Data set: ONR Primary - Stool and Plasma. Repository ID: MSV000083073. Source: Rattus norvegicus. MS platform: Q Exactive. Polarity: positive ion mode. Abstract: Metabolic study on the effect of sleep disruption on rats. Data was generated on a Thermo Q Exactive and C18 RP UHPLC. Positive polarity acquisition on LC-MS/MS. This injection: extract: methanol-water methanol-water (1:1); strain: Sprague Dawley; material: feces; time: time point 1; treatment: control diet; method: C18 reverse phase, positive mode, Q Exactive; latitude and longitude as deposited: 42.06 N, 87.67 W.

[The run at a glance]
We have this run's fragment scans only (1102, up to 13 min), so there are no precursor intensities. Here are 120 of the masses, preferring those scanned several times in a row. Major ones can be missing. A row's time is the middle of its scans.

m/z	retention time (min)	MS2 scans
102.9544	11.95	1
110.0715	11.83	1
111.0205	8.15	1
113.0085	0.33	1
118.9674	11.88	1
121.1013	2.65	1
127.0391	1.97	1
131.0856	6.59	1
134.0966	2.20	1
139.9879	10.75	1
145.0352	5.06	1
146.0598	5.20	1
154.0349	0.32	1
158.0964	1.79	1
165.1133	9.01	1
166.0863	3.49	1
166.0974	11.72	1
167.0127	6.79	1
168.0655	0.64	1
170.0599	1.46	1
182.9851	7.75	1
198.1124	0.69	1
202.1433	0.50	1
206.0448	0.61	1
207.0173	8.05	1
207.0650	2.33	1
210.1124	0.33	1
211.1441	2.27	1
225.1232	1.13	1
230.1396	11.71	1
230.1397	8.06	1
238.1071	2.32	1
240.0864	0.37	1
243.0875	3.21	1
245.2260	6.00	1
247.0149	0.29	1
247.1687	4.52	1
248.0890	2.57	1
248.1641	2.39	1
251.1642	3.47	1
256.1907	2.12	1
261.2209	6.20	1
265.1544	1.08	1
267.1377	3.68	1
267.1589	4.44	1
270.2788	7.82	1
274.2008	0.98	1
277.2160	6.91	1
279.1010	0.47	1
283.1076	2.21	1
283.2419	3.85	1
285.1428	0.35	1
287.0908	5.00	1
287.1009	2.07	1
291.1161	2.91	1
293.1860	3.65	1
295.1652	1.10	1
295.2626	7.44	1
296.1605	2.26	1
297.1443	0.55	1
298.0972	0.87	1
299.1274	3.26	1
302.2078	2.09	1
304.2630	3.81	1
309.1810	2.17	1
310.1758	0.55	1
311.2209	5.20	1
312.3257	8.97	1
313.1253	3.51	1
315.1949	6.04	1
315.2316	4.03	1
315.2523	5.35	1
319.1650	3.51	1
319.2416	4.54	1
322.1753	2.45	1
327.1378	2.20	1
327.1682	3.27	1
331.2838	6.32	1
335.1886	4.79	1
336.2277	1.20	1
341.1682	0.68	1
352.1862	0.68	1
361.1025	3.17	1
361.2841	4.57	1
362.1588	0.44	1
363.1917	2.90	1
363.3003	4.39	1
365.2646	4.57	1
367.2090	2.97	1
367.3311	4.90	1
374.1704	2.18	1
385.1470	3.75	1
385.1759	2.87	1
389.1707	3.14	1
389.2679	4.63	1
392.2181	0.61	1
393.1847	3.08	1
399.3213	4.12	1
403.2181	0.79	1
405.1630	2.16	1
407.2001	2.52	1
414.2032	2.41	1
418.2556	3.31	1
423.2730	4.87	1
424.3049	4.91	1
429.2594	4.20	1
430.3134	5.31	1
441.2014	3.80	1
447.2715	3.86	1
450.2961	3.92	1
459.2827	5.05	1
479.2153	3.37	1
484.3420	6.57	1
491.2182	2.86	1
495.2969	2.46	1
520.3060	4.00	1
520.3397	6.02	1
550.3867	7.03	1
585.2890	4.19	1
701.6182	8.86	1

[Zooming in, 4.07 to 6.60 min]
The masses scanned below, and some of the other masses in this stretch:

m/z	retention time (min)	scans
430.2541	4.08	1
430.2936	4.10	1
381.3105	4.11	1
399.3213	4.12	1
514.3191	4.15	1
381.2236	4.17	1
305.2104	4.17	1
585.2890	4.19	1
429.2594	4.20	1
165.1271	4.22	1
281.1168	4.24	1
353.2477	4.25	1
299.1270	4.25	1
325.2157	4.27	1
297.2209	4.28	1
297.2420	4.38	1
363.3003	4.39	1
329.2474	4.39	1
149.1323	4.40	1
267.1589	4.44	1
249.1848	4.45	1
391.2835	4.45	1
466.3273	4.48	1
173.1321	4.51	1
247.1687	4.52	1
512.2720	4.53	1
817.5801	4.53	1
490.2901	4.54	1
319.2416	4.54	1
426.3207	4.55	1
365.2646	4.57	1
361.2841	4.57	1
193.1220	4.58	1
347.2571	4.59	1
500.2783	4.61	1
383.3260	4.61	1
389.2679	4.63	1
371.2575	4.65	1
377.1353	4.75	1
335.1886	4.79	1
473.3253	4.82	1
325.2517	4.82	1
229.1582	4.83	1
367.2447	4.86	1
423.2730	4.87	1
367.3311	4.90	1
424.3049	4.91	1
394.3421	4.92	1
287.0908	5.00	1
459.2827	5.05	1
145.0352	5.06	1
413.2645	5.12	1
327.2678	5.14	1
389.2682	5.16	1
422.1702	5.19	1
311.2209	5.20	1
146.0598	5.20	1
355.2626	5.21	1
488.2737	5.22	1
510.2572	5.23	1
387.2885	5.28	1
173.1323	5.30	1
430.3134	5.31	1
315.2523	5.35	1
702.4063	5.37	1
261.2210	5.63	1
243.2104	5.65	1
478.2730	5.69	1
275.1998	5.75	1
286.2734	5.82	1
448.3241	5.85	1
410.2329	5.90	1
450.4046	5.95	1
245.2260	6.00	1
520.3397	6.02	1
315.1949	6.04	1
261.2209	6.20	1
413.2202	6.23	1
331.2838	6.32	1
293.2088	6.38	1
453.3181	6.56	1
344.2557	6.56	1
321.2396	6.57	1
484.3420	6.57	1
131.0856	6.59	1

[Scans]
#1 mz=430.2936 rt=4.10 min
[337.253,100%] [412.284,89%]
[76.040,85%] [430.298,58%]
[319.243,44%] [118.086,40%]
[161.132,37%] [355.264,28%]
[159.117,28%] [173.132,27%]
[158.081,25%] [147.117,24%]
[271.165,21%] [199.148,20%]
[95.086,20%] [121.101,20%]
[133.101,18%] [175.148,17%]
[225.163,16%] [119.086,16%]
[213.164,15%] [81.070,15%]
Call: The ion is C26H40NO4+. Estimated probability 1.00. Likely class: Steroids and steroid derivatives.
Peak assignments: 76.040 C2H6NO2+ | 81.070 C6H9+ | 95.086 C7H11+ | 118.086 C5H12NO2+ | 119.086 C9H11+ | 121.101 C9H13+ | 133.101 C10H13+ | 147.117 C11H15+ | 158.081 C7H12NO3+ | 159.117 C12H15+ | 161.132 C12H17+ | 173.132 C13H17+ | 175.148 C13H19+ | 199.148 C15H19+ | 213.164 C16H21+ | 225.163 C17H21+ | 319.243 C24H31+ | 337.253 C24H33O+ (loss of C2H7NO3) | 355.264 C24H35O2+ (loss of C2H5NO2) | 412.284 C26H38NO3+ (loss of H2O) | 430.298 precursor

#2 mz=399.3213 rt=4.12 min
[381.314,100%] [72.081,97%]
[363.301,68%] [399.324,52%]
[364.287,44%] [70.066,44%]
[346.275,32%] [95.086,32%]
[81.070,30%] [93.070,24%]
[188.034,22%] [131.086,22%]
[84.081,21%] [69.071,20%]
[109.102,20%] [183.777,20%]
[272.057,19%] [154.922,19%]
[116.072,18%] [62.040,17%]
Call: C22H43N2O4+; most likely C22H42N2O4 as [M+H]+. No structure assigned. Estimated probability 0.79.
Peak assignments: 69.071 C5H9+ | 70.066 C4H8N+ | 72.081 C4H10N+ | 81.070 C6H9+ | 84.081 C5H10N+ | 93.070 C7H9+ | 95.086 C7H11+ | 109.102 C8H13+ | 116.072 C5H10NO2+ | 131.086 C10H11+ | 346.275 C22H36NO2+ (loss of 2 H2O + NH3) | 363.301 C22H39N2O2+ (loss of 2 H2O) | 364.287 C22H38NO3+ (loss of H2O + NH3) | 399.324 precursor

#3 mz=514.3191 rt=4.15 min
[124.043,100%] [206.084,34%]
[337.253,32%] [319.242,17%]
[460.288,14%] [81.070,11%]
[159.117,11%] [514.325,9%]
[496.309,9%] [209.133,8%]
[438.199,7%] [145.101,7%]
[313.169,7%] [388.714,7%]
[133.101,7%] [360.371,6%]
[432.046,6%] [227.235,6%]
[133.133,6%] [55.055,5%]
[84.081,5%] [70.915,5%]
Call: C27H48NO6S+; most likely C27H47NO6S as [M+H]+. No structure assigned. Estimated probability 0.93. Likely class: Steroids and steroid derivatives.
Peak assignments: 55.055 C4H7+ | 81.070 C6H9+ | 84.081 C5H10N+ | 124.043 C3H10NO2S+ | 133.101 C10H13+ | 145.101 C11H13+ | 159.117 C12H15+ | 206.084 C8H16NO3S+ | 209.133 C16H17+ | 313.169 C13H29O6S+ | 319.242 C24H31+ | 337.253 C24H33O+ | 460.288 C27H42NO3S+ (loss of 3 H2O) | 496.309 C27H46NO5S+ (loss of H2O) | 514.325 precursor
Possible structures for C27H47NO6S [M+H]+ (probability): CC(CCC(=O)NCCS(C)(=O)=O)C1CCC2C3C(O)CC4CC(O)CCC4(C)C3CC(O)C12C, p=0.16 | CC(CCC(=O)NCCS(C)(=O)=O)C1CCC2C3C(O)C(O)C4CC(O)CCC4(C)C3CCC12C (in silico), p=0.04 | none of these, p=0.80

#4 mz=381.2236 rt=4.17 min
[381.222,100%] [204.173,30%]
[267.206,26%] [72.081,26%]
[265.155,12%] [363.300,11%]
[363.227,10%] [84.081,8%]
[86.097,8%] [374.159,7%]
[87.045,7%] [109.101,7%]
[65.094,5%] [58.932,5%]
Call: Fragments with one fitting formula: 109.101 C8H13+, 87.045 C4H7O2+, 86.097 C5H12N+, 84.081 C5H10N+, 72.081 C4H10N+. Often a marker: 86.097 (leucine or isoleucine immonium), 84.081 (lysine or pipecolate immonium); isomers are possible.

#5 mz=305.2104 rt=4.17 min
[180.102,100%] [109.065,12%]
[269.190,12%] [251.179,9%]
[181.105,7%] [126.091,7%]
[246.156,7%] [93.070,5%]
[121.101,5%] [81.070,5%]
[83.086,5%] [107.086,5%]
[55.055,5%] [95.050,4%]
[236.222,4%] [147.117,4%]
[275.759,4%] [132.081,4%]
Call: The ion is C19H29O3+. This scan alone may not settle the call. Much of the strong signal is not assigned to this ion.

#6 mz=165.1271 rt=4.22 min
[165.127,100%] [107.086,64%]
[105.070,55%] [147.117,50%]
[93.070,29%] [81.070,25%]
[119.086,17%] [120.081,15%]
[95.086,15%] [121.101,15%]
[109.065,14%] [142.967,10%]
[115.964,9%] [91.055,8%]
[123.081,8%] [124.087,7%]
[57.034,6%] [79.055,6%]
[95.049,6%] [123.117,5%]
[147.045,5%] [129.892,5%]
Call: The ion is best explained as C11H17O+.
Peak assignments: 57.034 C3H5O+ (loss of C8H12) | 79.055 C6H7+ (loss of C5H10O) | 81.070 C6H9+ (loss of C5H8O) | 91.055 C7H7+ (loss of C4H10O) | 93.070 C7H9+ (loss of C4H8O) | 95.049 C6H7O+ (loss of C5H10) | 95.086 C7H11+ (loss of C4H6O) | 105.070 C8H9+ (loss of C3H8O) | 107.086 C8H11+ (loss of C3H6O) | 109.065 C7H9O+ (loss of C4H8) | 119.086 C9H11+ (loss of C2H6O) | 121.101 C9H13+ (loss of C2H4O) | 123.081 C8H11O+ (loss of C3H6) | 123.117 C9H15+ (loss of C2H2O) | 147.117 C11H15+ (loss of H2O) | 165.127 precursor

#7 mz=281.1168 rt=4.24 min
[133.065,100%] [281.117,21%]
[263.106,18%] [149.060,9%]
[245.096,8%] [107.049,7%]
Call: The ion is C18H17O3+. Estimated probability 0.98. Likely class: Furanoid lignans.
Peak assignments: 107.049 C7H7O+ (loss of C11H10O2) | 133.065 C9H9O+ (loss of C9H8O2) | 149.060 C9H9O2+ (loss of C9H8O) | 245.096 C18H13O+ (loss of 2 H2O) | 263.106 C18H15O2+ (loss of H2O) | 281.117 precursor

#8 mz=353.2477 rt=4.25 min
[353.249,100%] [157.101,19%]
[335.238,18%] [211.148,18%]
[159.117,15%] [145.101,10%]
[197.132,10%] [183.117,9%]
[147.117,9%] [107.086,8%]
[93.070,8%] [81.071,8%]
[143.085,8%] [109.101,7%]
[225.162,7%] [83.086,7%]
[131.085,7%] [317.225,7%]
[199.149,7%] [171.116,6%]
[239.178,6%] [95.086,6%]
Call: Precursor ion composition C24H33O2+; no structure assigned.
Peak assignments: 81.071 C6H9+ | 83.086 C6H11+ | 93.070 C7H9+ | 95.086 C7H11+ | 107.086 C8H11+ | 109.101 C8H13+ | 131.085 C10H11+ | 143.085 C11H11+ | 145.101 C11H13+ | 147.117 C11H15+ | 157.101 C12H13+ (loss of C12H20O2) | 159.117 C12H15+ (loss of C12H18O2) | 171.116 C13H15+ (loss of C11H18O2) | 183.117 C14H15+ (loss of C10H18O2) | 197.132 C15H17+ (loss of C9H16O2) | 199.149 C15H19+ (loss of C9H14O2) | 211.148 C16H19+ (loss of C8H14O2) | 335.238 C24H31O+ (loss of H2O) | 353.249 precursor

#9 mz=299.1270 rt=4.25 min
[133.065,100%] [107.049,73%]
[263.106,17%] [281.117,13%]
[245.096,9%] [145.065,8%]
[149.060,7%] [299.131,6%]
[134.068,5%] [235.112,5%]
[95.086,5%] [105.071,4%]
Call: [M+H]+, C18H18O4, O=C1OCC(Cc2cccc(O)c2)C1Cc1cccc(O)c1, Enterolactone [level 2].
Peak assignments: 105.071 C8H9+ (loss of C10H10O4) | 107.049 C7H7O+ (piece *Cc1cccc(O)c1) | 133.065 C9H9O+ (loss of C9H10O3) | 145.065 C10H9O+ (loss of C8H10O3) | 149.060 C9H9O2+ (loss of C9H10O2) | 235.112 C17H15O+ (loss of CH2O2 + H2O) | 245.096 C18H13O+ (loss of 3 H2O) | 263.106 C18H15O2+ (loss of 2 H2O) | 281.117 C18H17O3+ (loss of H2O) | 299.131 precursor

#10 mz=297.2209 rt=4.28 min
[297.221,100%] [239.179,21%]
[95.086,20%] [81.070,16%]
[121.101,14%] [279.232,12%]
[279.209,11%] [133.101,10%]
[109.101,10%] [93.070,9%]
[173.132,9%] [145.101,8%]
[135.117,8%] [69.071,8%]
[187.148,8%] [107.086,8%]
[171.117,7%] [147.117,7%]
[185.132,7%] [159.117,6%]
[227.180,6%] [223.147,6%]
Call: The ion is C21H29O+. Estimated probability 0.98.
Peak assignments: 69.071 C5H9+ | 81.070 C6H9+ | 93.070 C7H9+ | 95.086 C7H11+ | 107.086 C8H11+ (loss of C13H18O) | 109.101 C8H13+ (loss of C13H16O) | 121.101 C9H13+ (loss of C12H16O) | 133.101 C10H13+ (loss of C11H16O) | 135.117 C10H15+ (loss of C11H14O) | 145.101 C11H13+ (loss of C10H16O) | 147.117 C11H15+ (loss of C10H14O) | 159.117 C12H15+ (loss of C9H14O) | 171.117 C13H15+ (loss of C8H14O) | 173.132 C13H17+ (loss of C8H12O) | 185.132 C14H17+ (loss of C7H12O) | 187.148 C14H19+ (loss of C7H10O) | 227.180 C17H23+ (loss of C4H6O) | 239.179 C18H23+ (loss of C3H6O) | 297.221 precursor

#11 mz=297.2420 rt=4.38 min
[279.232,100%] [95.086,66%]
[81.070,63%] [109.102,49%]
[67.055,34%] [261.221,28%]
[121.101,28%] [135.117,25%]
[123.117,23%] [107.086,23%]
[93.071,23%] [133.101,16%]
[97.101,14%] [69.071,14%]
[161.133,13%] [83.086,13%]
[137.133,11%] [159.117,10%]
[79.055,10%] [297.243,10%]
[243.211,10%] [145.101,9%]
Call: The ion is C18H33O3+. Estimated probability 1.00.
Peak assignments: 67.055 C5H7+ | 69.071 C5H9+ | 79.055 C6H7+ | 81.070 C6H9+ | 83.086 C6H11+ | 93.071 C7H9+ | 95.086 C7H11+ | 97.101 C7H13+ | 107.086 C8H11+ (loss of C10H22O3) | 109.102 C8H13+ (loss of C10H20O3) | 121.101 C9H13+ (loss of C9H20O3) | 123.117 C9H15+ (loss of C9H18O3) | 133.101 C10H13+ | 135.117 C10H15+ (loss of C8H18O3) | 137.133 C10H17+ (loss of C8H16O3) | 145.101 C11H13+ | 159.117 C12H15+ | 161.133 C12H17+ | 243.211 C18H27+ (loss of 3 H2O) | 261.221 C18H29O+ (loss of 2 H2O) | 279.232 C18H31O2+ (loss of H2O) | 297.243 precursor

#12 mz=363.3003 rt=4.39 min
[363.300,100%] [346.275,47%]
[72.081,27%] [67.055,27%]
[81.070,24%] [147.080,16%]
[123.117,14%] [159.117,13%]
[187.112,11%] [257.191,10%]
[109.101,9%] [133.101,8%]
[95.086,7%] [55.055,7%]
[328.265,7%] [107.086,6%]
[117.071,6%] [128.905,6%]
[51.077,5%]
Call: C22H39N2O2+; most likely C22H38N2O2 as [M+H]+. No structure assigned. Estimated probability 0.76.
Peak assignments: 55.055 C4H7+ | 67.055 C5H7+ | 72.081 C4H10N+ | 81.070 C6H9+ | 95.086 C7H11+ | 107.086 C8H11+ | 109.101 C8H13+ | 117.071 C9H9+ | 123.117 C9H15+ | 133.101 C10H13+ | 147.080 C10H11O+ | 159.117 C12H15+ | 187.112 C13H15O+ | 346.275 C22H36NO2+ (loss of NH3) | 363.300 precursor

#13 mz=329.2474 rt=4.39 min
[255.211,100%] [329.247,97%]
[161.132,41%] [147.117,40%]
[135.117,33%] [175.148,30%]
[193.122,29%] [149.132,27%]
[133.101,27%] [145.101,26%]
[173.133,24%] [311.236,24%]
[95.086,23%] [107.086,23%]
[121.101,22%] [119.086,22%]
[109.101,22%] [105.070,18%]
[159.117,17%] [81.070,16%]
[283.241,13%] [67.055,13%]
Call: The ion is C22H33O2+. Estimated probability 1.00. Likely class: Steroids and steroid derivatives.
Peak assignments: 67.055 C5H7+ | 81.070 C6H9+ | 95.086 C7H11+ | 105.070 C8H9+ | 107.086 C8H11+ | 109.101 C8H13+ | 119.086 C9H11+ | 121.101 C9H13+ | 133.101 C10H13+ (loss of C12H20O2) | 135.117 C10H15+ (loss of C12H18O2) | 145.101 C11H13+ (loss of C11H20O2) | 147.117 C11H15+ (loss of C11H18O2) | 149.132 C11H17+ (loss of C11H16O2) | 159.117 C12H15+ (loss of C10H18O2) | 161.132 C12H17+ (loss of C10H16O2) | 173.133 C13H17+ (loss of C9H16O2) | 175.148 C13H19+ (loss of C9H14O2) | 193.122 C12H17O2+ (loss of C10H16) | 255.211 C19H27+ (loss of C3H6O2) | 283.241 C21H31+ (loss of CH2O2) | 311.236 C22H31O+ (loss of H2O) | 329.247 precursor

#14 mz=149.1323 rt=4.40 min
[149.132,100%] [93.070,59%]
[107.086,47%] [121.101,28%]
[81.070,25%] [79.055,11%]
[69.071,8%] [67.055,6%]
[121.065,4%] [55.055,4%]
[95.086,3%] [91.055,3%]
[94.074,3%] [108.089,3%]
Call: The ion is C11H17+. Estimated probability 1.00.
Peak assignments: 55.055 C4H7+ (loss of C7H10) | 67.055 C5H7+ (loss of C6H10) | 69.071 C5H9+ (loss of C6H8) | 79.055 C6H7+ (loss of C5H10) | 81.070 C6H9+ (loss of C5H8) | 91.055 C7H7+ (loss of C4H10) | 93.070 C7H9+ (loss of C4H8) | 95.086 C7H11+ (loss of C4H6) | 107.086 C8H11+ (loss of C3H6) | 121.101 C9H13+ (loss of C2H4) | 149.132 precursor

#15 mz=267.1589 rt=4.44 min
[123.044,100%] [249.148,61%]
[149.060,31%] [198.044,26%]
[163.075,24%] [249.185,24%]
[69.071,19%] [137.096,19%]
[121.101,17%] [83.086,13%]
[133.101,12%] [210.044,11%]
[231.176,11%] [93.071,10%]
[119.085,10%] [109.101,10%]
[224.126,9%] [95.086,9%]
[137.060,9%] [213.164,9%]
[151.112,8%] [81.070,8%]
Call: The ion is C15H23O4+. Estimated probability 1.00.
Peak assignments: 69.071 C5H9+ (loss of C10H14O4) | 81.070 C6H9+ (loss of C9H14O4) | 83.086 C6H11+ (loss of C9H12O4) | 93.071 C7H9+ (loss of C8H14O4) | 95.086 C7H11+ (loss of C8H12O4) | 109.101 C8H13+ (loss of C7H10O4) | 119.085 C9H11+ (loss of C6H12O4) | 121.101 C9H13+ (loss of C6H10O4) | 123.044 C7H7O2+ (loss of C8H16O2) | 133.101 C10H13+ (loss of C5H10O4) | 137.060 C8H9O2+ (loss of C7H14O2) | 137.096 C9H13O+ (loss of C6H10O3) | 149.060 C9H9O2+ (loss of C6H14O2) | 151.112 C10H15O+ (loss of C5H8O3) | 163.075 C10H11O2+ (loss of C5H12O2) | 249.148 C15H21O3+ (loss of H2O)

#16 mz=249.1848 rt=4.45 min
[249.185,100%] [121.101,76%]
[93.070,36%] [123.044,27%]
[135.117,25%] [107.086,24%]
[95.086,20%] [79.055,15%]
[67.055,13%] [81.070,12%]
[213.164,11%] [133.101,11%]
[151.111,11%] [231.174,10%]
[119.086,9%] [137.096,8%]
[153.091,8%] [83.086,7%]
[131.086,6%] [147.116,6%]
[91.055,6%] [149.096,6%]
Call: The ion is C16H25O2+. Estimated probability 1.00.
Peak assignments: 67.055 C5H7+ (loss of C11H18O2) | 79.055 C6H7+ (loss of C10H18O2) | 81.070 C6H9+ (loss of C10H16O2) | 83.086 C6H11+ (loss of C10H14O2) | 91.055 C7H7+ (loss of C9H18O2) | 93.070 C7H9+ (loss of C9H16O2) | 95.086 C7H11+ (loss of C9H14O2) | 107.086 C8H11+ (loss of C8H14O2) | 119.086 C9H11+ (loss of C7H14O2) | 121.101 C9H13+ (loss of C7H12O2) | 123.044 C7H7O2+ (loss of C9H18) | 131.086 C10H11+ (loss of C6H14O2) | 133.101 C10H13+ (loss of C6H12O2) | 135.117 C10H15+ (loss of C6H10O2) | 137.096 C9H13O+ (loss of C7H12O) | 147.116 C11H15+ (loss of C5H10O2) | 149.096 C10H13O+ (loss of C6H12O) | 151.111 C10H15O+ (loss of C6H10O) | 153.091 C9H13O2+ (loss of C7H12) | 213.164 C16H21+ (loss of 2 H2O) | 231.174 C16H23O+ (loss of H2O) | 249.185 precursor

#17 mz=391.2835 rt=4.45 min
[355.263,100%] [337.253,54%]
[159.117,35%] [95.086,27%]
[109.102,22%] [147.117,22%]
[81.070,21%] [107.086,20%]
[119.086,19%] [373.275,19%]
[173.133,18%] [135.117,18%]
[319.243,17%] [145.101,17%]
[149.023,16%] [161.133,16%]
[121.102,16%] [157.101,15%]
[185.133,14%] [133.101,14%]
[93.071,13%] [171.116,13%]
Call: C24H39O4+; most likely C24H38O4 as [M+H]+. No structure assigned. Estimated probability 0.79. Likely class: Steroids and steroid derivatives.
Peak assignments: 81.070 C6H9+ | 93.071 C7H9+ | 95.086 C7H11+ | 107.086 C8H11+ | 109.102 C8H13+ | 119.086 C9H11+ | 121.102 C9H13+ | 133.101 C10H13+ | 135.117 C10H15+ | 145.101 C11H13+ | 147.117 C11H15+ | 149.023 C8H5O3+ | 157.101 C12H13+ | 159.117 C12H15+ | 161.133 C12H17+ | 171.116 C13H15+ | 173.133 C13H17+ | 185.133 C14H17+ | 319.243 C24H31+ | 337.253 C24H33O+ (loss of 3 H2O) | 355.263 C24H35O2+ (loss of 2 H2O) | 373.275 C24H37O3+ (loss of H2O)
Possible structures for C24H38O4 [M+H]+ (probability): 3beta,6beta-Dihydroxychol-4-en-24-oic Acid, CC(CCC(=O)O)C1CCC2C3CC(O)C4=CC(O)CCC4(C)C3CCC12C, p=0.06 | 3beta,7beta-Dihydroxychol-5-en-24-oic Acid, CC(CCC(=O)O)C1CCC2C3C(O)C=C4CC(O)CCC4(C)C3CCC12C, p=0.06 | none of these, p=0.88

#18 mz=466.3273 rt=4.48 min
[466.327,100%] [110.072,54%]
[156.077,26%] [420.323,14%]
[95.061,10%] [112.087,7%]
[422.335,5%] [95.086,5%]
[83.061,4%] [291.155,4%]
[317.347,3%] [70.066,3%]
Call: The ion is C25H44N3O5+. Estimated probability 0.99.
Peak assignments: 70.066 C4H8N+ | 83.061 C4H7N2+ | 95.061 C5H7N2+ | 95.086 C7H11+ | 110.072 C5H8N3+ | 112.087 C5H10N3+ | 156.077 C6H10N3O2+ | 420.323 C24H42N3O3+ (loss of CH2O2) | 466.327 precursor

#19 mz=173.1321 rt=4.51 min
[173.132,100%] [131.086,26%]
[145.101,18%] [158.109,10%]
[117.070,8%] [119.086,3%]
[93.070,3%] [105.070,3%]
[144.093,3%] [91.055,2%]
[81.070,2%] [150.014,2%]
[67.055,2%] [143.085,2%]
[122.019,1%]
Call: The ion is C13H17+. Estimated probability 1.00.
Peak assignments: 67.055 C5H7+ (loss of C8H10) | 81.070 C6H9+ (loss of C7H8) | 91.055 C7H7+ (loss of C6H10) | 93.070 C7H9+ (loss of C6H8) | 105.070 C8H9+ (loss of C5H8) | 117.070 C9H9+ (loss of C4H8) | 119.086 C9H11+ (loss of C4H6) | 131.086 C10H11+ (loss of C3H6) | 143.085 C11H11+ (loss of C2H6) | 144.093 C11H12+• | 145.101 C11H13+ (loss of C2H4) | 158.109 C12H14+• | 173.132 precursor

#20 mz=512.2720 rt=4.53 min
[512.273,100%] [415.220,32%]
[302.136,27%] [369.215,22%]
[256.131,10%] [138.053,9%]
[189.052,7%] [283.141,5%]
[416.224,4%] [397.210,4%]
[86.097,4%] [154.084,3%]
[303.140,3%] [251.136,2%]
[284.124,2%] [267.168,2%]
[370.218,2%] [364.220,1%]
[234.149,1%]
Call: C26H39N3NaO6+; most likely C26H39N3O6 as [M+Na]+. No structure assigned. Estimated probability 0.97.
Peak assignments: 86.097 C5H12N+ | 138.053 C5H9NNaO2+ | 154.084 C6H13NNaO2+ | 189.052 C9H10NaO3+ | 234.149 C14H20NO2+ | 256.131 C14H19NNaO2+ | 267.168 C12H24N2NaO3+ | 283.141 C15H20N2NaO2+ | 284.124 C12H18N3O5+ | 364.220 C17H31N3NaO4+ (loss of C9H8O2) | 369.215 C20H30N2NaO3+ (loss of C6H9NO3) | 397.210 C21H30N2NaO4+ (loss of C5H9NO2) | 415.220 C21H32N2NaO5+ (loss of C5H7NO) | 512.273 precursor

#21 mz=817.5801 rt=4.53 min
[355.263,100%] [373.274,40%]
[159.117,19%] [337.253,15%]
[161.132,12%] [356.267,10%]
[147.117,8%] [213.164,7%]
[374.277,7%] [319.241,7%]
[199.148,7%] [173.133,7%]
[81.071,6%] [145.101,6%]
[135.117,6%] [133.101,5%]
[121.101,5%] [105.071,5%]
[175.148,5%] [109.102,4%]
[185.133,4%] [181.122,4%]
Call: The ion is C48H81O10+. Estimated probability 1.00. Likely class: Steroids and steroid derivatives.
Peak assignments: 81.071 C6H9+ | 105.071 C8H9+ | 109.102 C8H13+ | 121.101 C9H13+ | 133.101 C10H13+ | 135.117 C10H15+ | 145.101 C11H13+ | 147.117 C11H15+ | 159.117 C12H15+ | 161.132 C12H17+ | 173.133 C13H17+ | 175.148 C13H19+ | 181.122 C11H17O2+ | 185.133 C14H17+ | 199.148 C15H19+ | 213.164 C16H21+ | 319.241 C24H31+ | 337.253 C24H33O+ | 355.263 C24H35O2+ | 373.274 C24H37O3+

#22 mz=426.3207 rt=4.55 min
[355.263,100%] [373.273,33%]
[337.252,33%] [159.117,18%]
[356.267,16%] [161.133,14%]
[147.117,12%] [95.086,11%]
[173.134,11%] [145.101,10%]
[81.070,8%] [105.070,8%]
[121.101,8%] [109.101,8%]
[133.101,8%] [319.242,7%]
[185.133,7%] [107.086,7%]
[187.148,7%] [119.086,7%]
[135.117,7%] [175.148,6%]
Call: [M+NH4]+ of C24H40O5, probably Muricholic acid, CC(CCC(=O)O)C1CCC2C3C(O)C(O)C4CC(O)CCC4(C)C3CCC12C. Estimated probability 0.73.
Peak assignments: 81.070 C6H9+ | 95.086 C7H11+ | 105.070 C8H9+ | 107.086 C8H11+ | 109.101 C8H13+ | 119.086 C9H11+ | 121.101 C9H13+ | 133.101 C10H13+ | 135.117 C10H15+ | 145.101 C11H13+ | 147.117 C11H15+ | 159.117 C12H15+ | 161.133 C12H17+ | 173.134 C13H17+ | 175.148 C13H19+ | 185.133 C14H17+ | 187.148 C14H19+ | 355.263 C24H35O2+ | 373.273 C24H37O3+ (loss of 2 H2O + NH3)
Possible structures for C24H40O5 [M+NH4]+ (probability): Muricholic acid, CC(CCC(=O)O)C1CCC2C3C(O)C(O)C4CC(O)CCC4(C)C3CCC12C, p=0.73 | CC(CCC(=O)O)C1CCC2C3C(O)CC4CC(O)CCC4(C)C3C(O)CC12C, p=0.05 | none of these, p=0.22

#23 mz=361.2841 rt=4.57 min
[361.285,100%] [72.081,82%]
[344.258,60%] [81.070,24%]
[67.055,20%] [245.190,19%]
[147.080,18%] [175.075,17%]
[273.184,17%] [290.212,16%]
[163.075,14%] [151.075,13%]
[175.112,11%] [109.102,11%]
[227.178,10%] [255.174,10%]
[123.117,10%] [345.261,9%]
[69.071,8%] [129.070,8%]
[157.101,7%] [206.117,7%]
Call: C22H37N2O2+; most likely C22H36N2O2 as [M+H]+. No structure assigned. Estimated probability 0.74.
Peak assignments: 67.055 C5H7+ | 69.071 C5H9+ | 72.081 C4H10N+ | 81.070 C6H9+ | 109.102 C8H13+ | 123.117 C9H15+ | 129.070 C10H9+ | 147.080 C10H11O+ | 151.075 C9H11O2+ | 157.101 C12H13+ | 163.075 C10H11O2+ (loss of C12H26N2) | 175.075 C11H11O2+ (loss of C11H26N2) | 175.112 C12H15O+ (loss of C10H22N2O) | 206.117 C12H16NO2+ (loss of C10H21N) | 245.190 C17H25O+ (loss of C5H12N2O) | 273.184 C18H25O2+ (loss of C4H12N2) | 290.212 C18H28NO2+ (loss of C4H9N) | 344.258 C22H34NO2+ (loss of NH3) | 361.285 precursor

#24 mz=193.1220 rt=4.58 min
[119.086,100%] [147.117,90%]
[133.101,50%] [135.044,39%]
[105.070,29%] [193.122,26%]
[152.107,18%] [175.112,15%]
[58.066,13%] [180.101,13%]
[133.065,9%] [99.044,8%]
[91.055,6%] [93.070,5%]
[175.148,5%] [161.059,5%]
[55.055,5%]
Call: The ion is C12H17O2+. Estimated probability 1.00.
Peak assignments: 55.055 C4H7+ (loss of C8H10O2) | 91.055 C7H7+ (loss of C5H10O2) | 93.070 C7H9+ (loss of C5H8O2) | 99.044 C5H7O2+ (loss of C7H10) | 105.070 C8H9+ (loss of C4H8O2) | 119.086 C9H11+ (loss of C3H6O2) | 133.065 C9H9O+ (loss of C3H8O) | 133.101 C10H13+ (loss of C2H4O2) | 135.044 C8H7O2+ (loss of C4H10) | 147.117 C11H15+ (loss of CH2O2) | 175.112 C12H15O+ (loss of H2O) | 193.122 precursor

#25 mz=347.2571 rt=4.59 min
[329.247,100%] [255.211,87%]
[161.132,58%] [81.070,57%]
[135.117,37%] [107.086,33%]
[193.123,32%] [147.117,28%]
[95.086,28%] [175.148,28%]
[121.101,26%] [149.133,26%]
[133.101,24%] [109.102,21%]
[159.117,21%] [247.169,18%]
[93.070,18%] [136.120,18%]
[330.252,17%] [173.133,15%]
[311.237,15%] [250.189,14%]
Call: The ion is C22H35O3+. Estimated probability 1.00. Likely class: Steroids and steroid derivatives.
Peak assignments: 81.070 C6H9+ | 93.070 C7H9+ | 95.086 C7H11+ | 107.086 C8H11+ | 109.102 C8H13+ | 121.101 C9H13+ | 133.101 C10H13+ | 135.117 C10H15+ | 147.117 C11H15+ | 149.133 C11H17+ (loss of C11H18O3) | 159.117 C12H15+ (loss of C10H20O3) | 161.132 C12H17+ (loss of C10H18O3) | 173.133 C13H17+ (loss of C9H18O3) | 175.148 C13H19+ (loss of C9H16O3) | 193.123 C12H17O2+ (loss of C10H18O) | 247.169 C16H23O2+ (loss of C6H12O) | 255.211 C19H27+ (loss of C3H8O3) | 311.237 C22H31O+ (loss of 2 H2O) | 329.247 C22H33O2+ (loss of H2O)
Possible structures (probability): CC1C(=O)OC2CC3C4CCC5CC(O)CCC5(C)C4CCC3(C)C21 as [M+H]+, p=0.13 | Dinordeoxycholic acid, CC(C(=O)O)C1CCC2C3CCC4CC(O)CCC4(C)C3CC(O)C12C as [M+H-H2O]+, p=0.06 | Bis-nor-chenodeoxycholic-acid, CC(C(=O)O)C1CCC2C3C(O)CC4CC(O)CCC4(C)C3CCC12C as [M+H-H2O]+, p=0.04 | none of these, p=0.77

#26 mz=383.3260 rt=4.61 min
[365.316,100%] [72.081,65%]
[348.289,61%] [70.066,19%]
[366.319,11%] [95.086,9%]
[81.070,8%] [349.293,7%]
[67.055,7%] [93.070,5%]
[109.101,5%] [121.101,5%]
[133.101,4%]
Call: C22H43N2O3+; most likely C22H42N2O3 as [M+H]+. No structure assigned. Estimated probability 0.98.
Peak assignments: 67.055 C5H7+ | 70.066 C4H8N+ | 72.081 C4H10N+ | 81.070 C6H9+ | 93.070 C7H9+ | 95.086 C7H11+ | 109.101 C8H13+ | 121.101 C9H13+ | 133.101 C10H13+ | 348.289 C22H38NO2+ (loss of H2O + NH3) | 365.316 C22H41N2O2+ (loss of H2O)

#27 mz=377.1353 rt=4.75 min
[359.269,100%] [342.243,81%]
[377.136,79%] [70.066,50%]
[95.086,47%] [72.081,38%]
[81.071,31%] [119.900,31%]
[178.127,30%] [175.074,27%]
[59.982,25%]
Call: Fragments with one fitting formula: 95.086 C7H11+, 72.081 C4H10N+, 70.066 C4H8N+. Often a marker: 70.066 (proline immonium); isomers are possible.

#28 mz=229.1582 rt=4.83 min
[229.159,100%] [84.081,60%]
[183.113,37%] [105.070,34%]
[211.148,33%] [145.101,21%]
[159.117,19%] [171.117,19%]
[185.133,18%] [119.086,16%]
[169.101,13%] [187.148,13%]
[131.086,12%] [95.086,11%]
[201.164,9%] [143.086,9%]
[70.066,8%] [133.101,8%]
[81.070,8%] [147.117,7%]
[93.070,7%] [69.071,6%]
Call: Mass differences fit H2O to 211.148, CO to 201.164, C2H2O to 187.148. Fragments with one fitting formula: 171.117 C13H15+, 169.101 C13H13+, 159.117 C12H15+, 147.117 C11H15+, 145.101 C11H13+, 143.086 C11H11+, 133.101 C10H13+, 131.086 C10H11+, 119.086 C9H11+, 105.070 C8H9+, 95.086 C7H11+, 93.070 C7H9+, 81.070 C6H9+.

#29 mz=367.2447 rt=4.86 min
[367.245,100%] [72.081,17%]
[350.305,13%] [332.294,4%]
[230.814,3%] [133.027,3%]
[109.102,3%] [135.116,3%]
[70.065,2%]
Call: Fragments with one fitting formula: 72.081 C4H10N+, 70.065 C4H8N+.

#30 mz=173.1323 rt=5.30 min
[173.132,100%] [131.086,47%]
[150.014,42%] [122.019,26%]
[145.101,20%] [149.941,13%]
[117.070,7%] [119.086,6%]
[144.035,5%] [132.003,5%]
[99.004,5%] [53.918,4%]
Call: The ion is C13H17+.

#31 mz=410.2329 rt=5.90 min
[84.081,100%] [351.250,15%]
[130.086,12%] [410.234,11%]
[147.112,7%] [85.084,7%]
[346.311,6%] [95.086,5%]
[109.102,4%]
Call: Fragments with one fitting formula: 130.086 C6H12NO2+, 95.086 C7H11+, 84.081 C5H10N+. Often a marker: 84.081 (lysine or pipecolate immonium); isomers are possible.

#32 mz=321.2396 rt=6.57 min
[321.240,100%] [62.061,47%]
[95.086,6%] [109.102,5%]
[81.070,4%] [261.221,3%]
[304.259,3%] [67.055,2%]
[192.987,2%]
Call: The ion is C18H34NaO3+. Another ion of the same compound would help confirm this.

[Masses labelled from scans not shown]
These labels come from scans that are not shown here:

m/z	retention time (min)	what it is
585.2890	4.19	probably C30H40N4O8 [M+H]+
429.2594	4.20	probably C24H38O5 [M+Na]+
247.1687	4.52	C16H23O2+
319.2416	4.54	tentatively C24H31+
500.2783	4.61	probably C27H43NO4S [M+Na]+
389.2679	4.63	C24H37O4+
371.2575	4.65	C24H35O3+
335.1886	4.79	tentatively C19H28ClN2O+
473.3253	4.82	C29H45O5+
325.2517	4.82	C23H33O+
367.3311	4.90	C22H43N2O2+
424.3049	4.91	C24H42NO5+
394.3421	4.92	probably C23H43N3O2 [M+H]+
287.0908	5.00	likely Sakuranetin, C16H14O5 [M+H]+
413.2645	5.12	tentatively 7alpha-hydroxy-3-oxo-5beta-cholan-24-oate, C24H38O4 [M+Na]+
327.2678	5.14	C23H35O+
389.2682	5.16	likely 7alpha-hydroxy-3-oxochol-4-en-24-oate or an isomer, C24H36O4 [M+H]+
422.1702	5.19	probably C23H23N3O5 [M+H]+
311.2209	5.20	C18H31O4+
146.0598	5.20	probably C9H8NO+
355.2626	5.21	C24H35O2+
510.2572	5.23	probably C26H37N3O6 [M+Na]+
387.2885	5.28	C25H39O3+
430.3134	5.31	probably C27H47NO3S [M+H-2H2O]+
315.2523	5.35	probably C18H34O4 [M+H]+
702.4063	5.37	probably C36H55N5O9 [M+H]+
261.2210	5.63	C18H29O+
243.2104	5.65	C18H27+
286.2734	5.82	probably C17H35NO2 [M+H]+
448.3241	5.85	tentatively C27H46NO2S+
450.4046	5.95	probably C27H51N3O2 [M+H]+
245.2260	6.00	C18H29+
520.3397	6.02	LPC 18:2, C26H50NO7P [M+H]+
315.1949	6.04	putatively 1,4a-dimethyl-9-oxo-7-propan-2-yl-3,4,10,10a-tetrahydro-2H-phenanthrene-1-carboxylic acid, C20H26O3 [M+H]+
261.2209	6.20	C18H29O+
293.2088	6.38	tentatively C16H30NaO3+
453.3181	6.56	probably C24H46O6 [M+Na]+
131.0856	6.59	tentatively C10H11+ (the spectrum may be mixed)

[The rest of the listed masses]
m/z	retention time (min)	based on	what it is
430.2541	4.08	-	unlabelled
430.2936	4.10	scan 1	C26H40NO4+
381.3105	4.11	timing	probably [M+H-H2O]+ of the molecule that gives 399.3213 (C22H42N2O4)
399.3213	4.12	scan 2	probably C22H42N2O4 [M+H]+
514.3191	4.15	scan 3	probably C27H47NO6S [M+H]+
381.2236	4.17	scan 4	unlabelled
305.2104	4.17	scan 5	probably C19H29O3+ (the spectrum may be mixed)
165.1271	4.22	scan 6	C11H17O+
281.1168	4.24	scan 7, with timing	probably [M+H-H2O]+ of the molecule that gives 299.1270 (putatively Enterolactone)
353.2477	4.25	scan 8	C24H33O2+
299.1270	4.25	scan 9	putatively Enterolactone, C18H18O4 [M+H]+
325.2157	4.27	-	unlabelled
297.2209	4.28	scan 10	C21H29O+
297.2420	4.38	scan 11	C18H33O3+
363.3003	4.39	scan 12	probably C22H38N2O2 [M+H]+
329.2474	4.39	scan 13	C22H33O2+
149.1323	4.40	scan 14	C11H17+
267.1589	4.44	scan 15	C15H23O4+
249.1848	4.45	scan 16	C16H25O2+
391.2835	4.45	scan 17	probably C24H38O4 [M+H]+
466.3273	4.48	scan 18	C25H44N3O5+
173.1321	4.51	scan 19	C13H17+
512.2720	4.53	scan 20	probably C26H39N3O6 [M+Na]+
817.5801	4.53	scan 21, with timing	probably [2M+H]+ of the molecule that gives 426.3207 (likely Muricholic acid)
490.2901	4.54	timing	probably [M+H]+ of the molecule that gives 512.2720 (C26H39N3O6)
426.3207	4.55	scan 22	likely Muricholic acid, C24H40O5 [M+NH4]+
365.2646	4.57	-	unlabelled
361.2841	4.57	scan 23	probably C22H36N2O2 [M+H]+
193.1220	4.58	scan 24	C12H17O2+
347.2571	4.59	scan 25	C22H35O3+
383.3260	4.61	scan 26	probably C22H42N2O3 [M+H]+
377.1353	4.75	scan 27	unlabelled
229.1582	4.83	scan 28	unlabelled
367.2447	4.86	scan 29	unlabelled
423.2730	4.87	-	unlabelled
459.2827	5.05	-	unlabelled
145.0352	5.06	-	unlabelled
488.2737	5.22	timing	probably [M+H]+ of the molecule that gives 510.2572 (C26H37N3O6)
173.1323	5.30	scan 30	probably C13H17+
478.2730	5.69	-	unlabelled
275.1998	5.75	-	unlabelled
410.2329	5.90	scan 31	unlabelled
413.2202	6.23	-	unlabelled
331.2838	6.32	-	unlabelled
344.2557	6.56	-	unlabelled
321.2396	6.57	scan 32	probably C18H34NaO3+
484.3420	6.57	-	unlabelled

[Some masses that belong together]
- At 4.12 min, 2 masses probably come from one molecule, C22H42N2O4: 399.3213 [M+H]+ and 381.3105 [M+H-H2O]+.
- At 4.25 min, 2 masses probably come from one molecule, putatively Enterolactone (C18H18O4): 299.1270 [M+H]+ and 281.1168 [M+H-H2O]+.
- At 4.53 min, 2 masses probably come from one molecule, C26H39N3O6: 512.2720 [M+Na]+ and 490.2901 [M+H]+.
- At 4.55 min, 2 masses probably come from one molecule, likely Muricholic acid (C24H40O5): 426.3207 [M+NH4]+ and 817.5801 [2M+H]+.
- At 5.23 min, 2 masses probably come from one molecule, C26H37N3O6: 510.2572 [M+Na]+ and 488.2737 [M+H]+.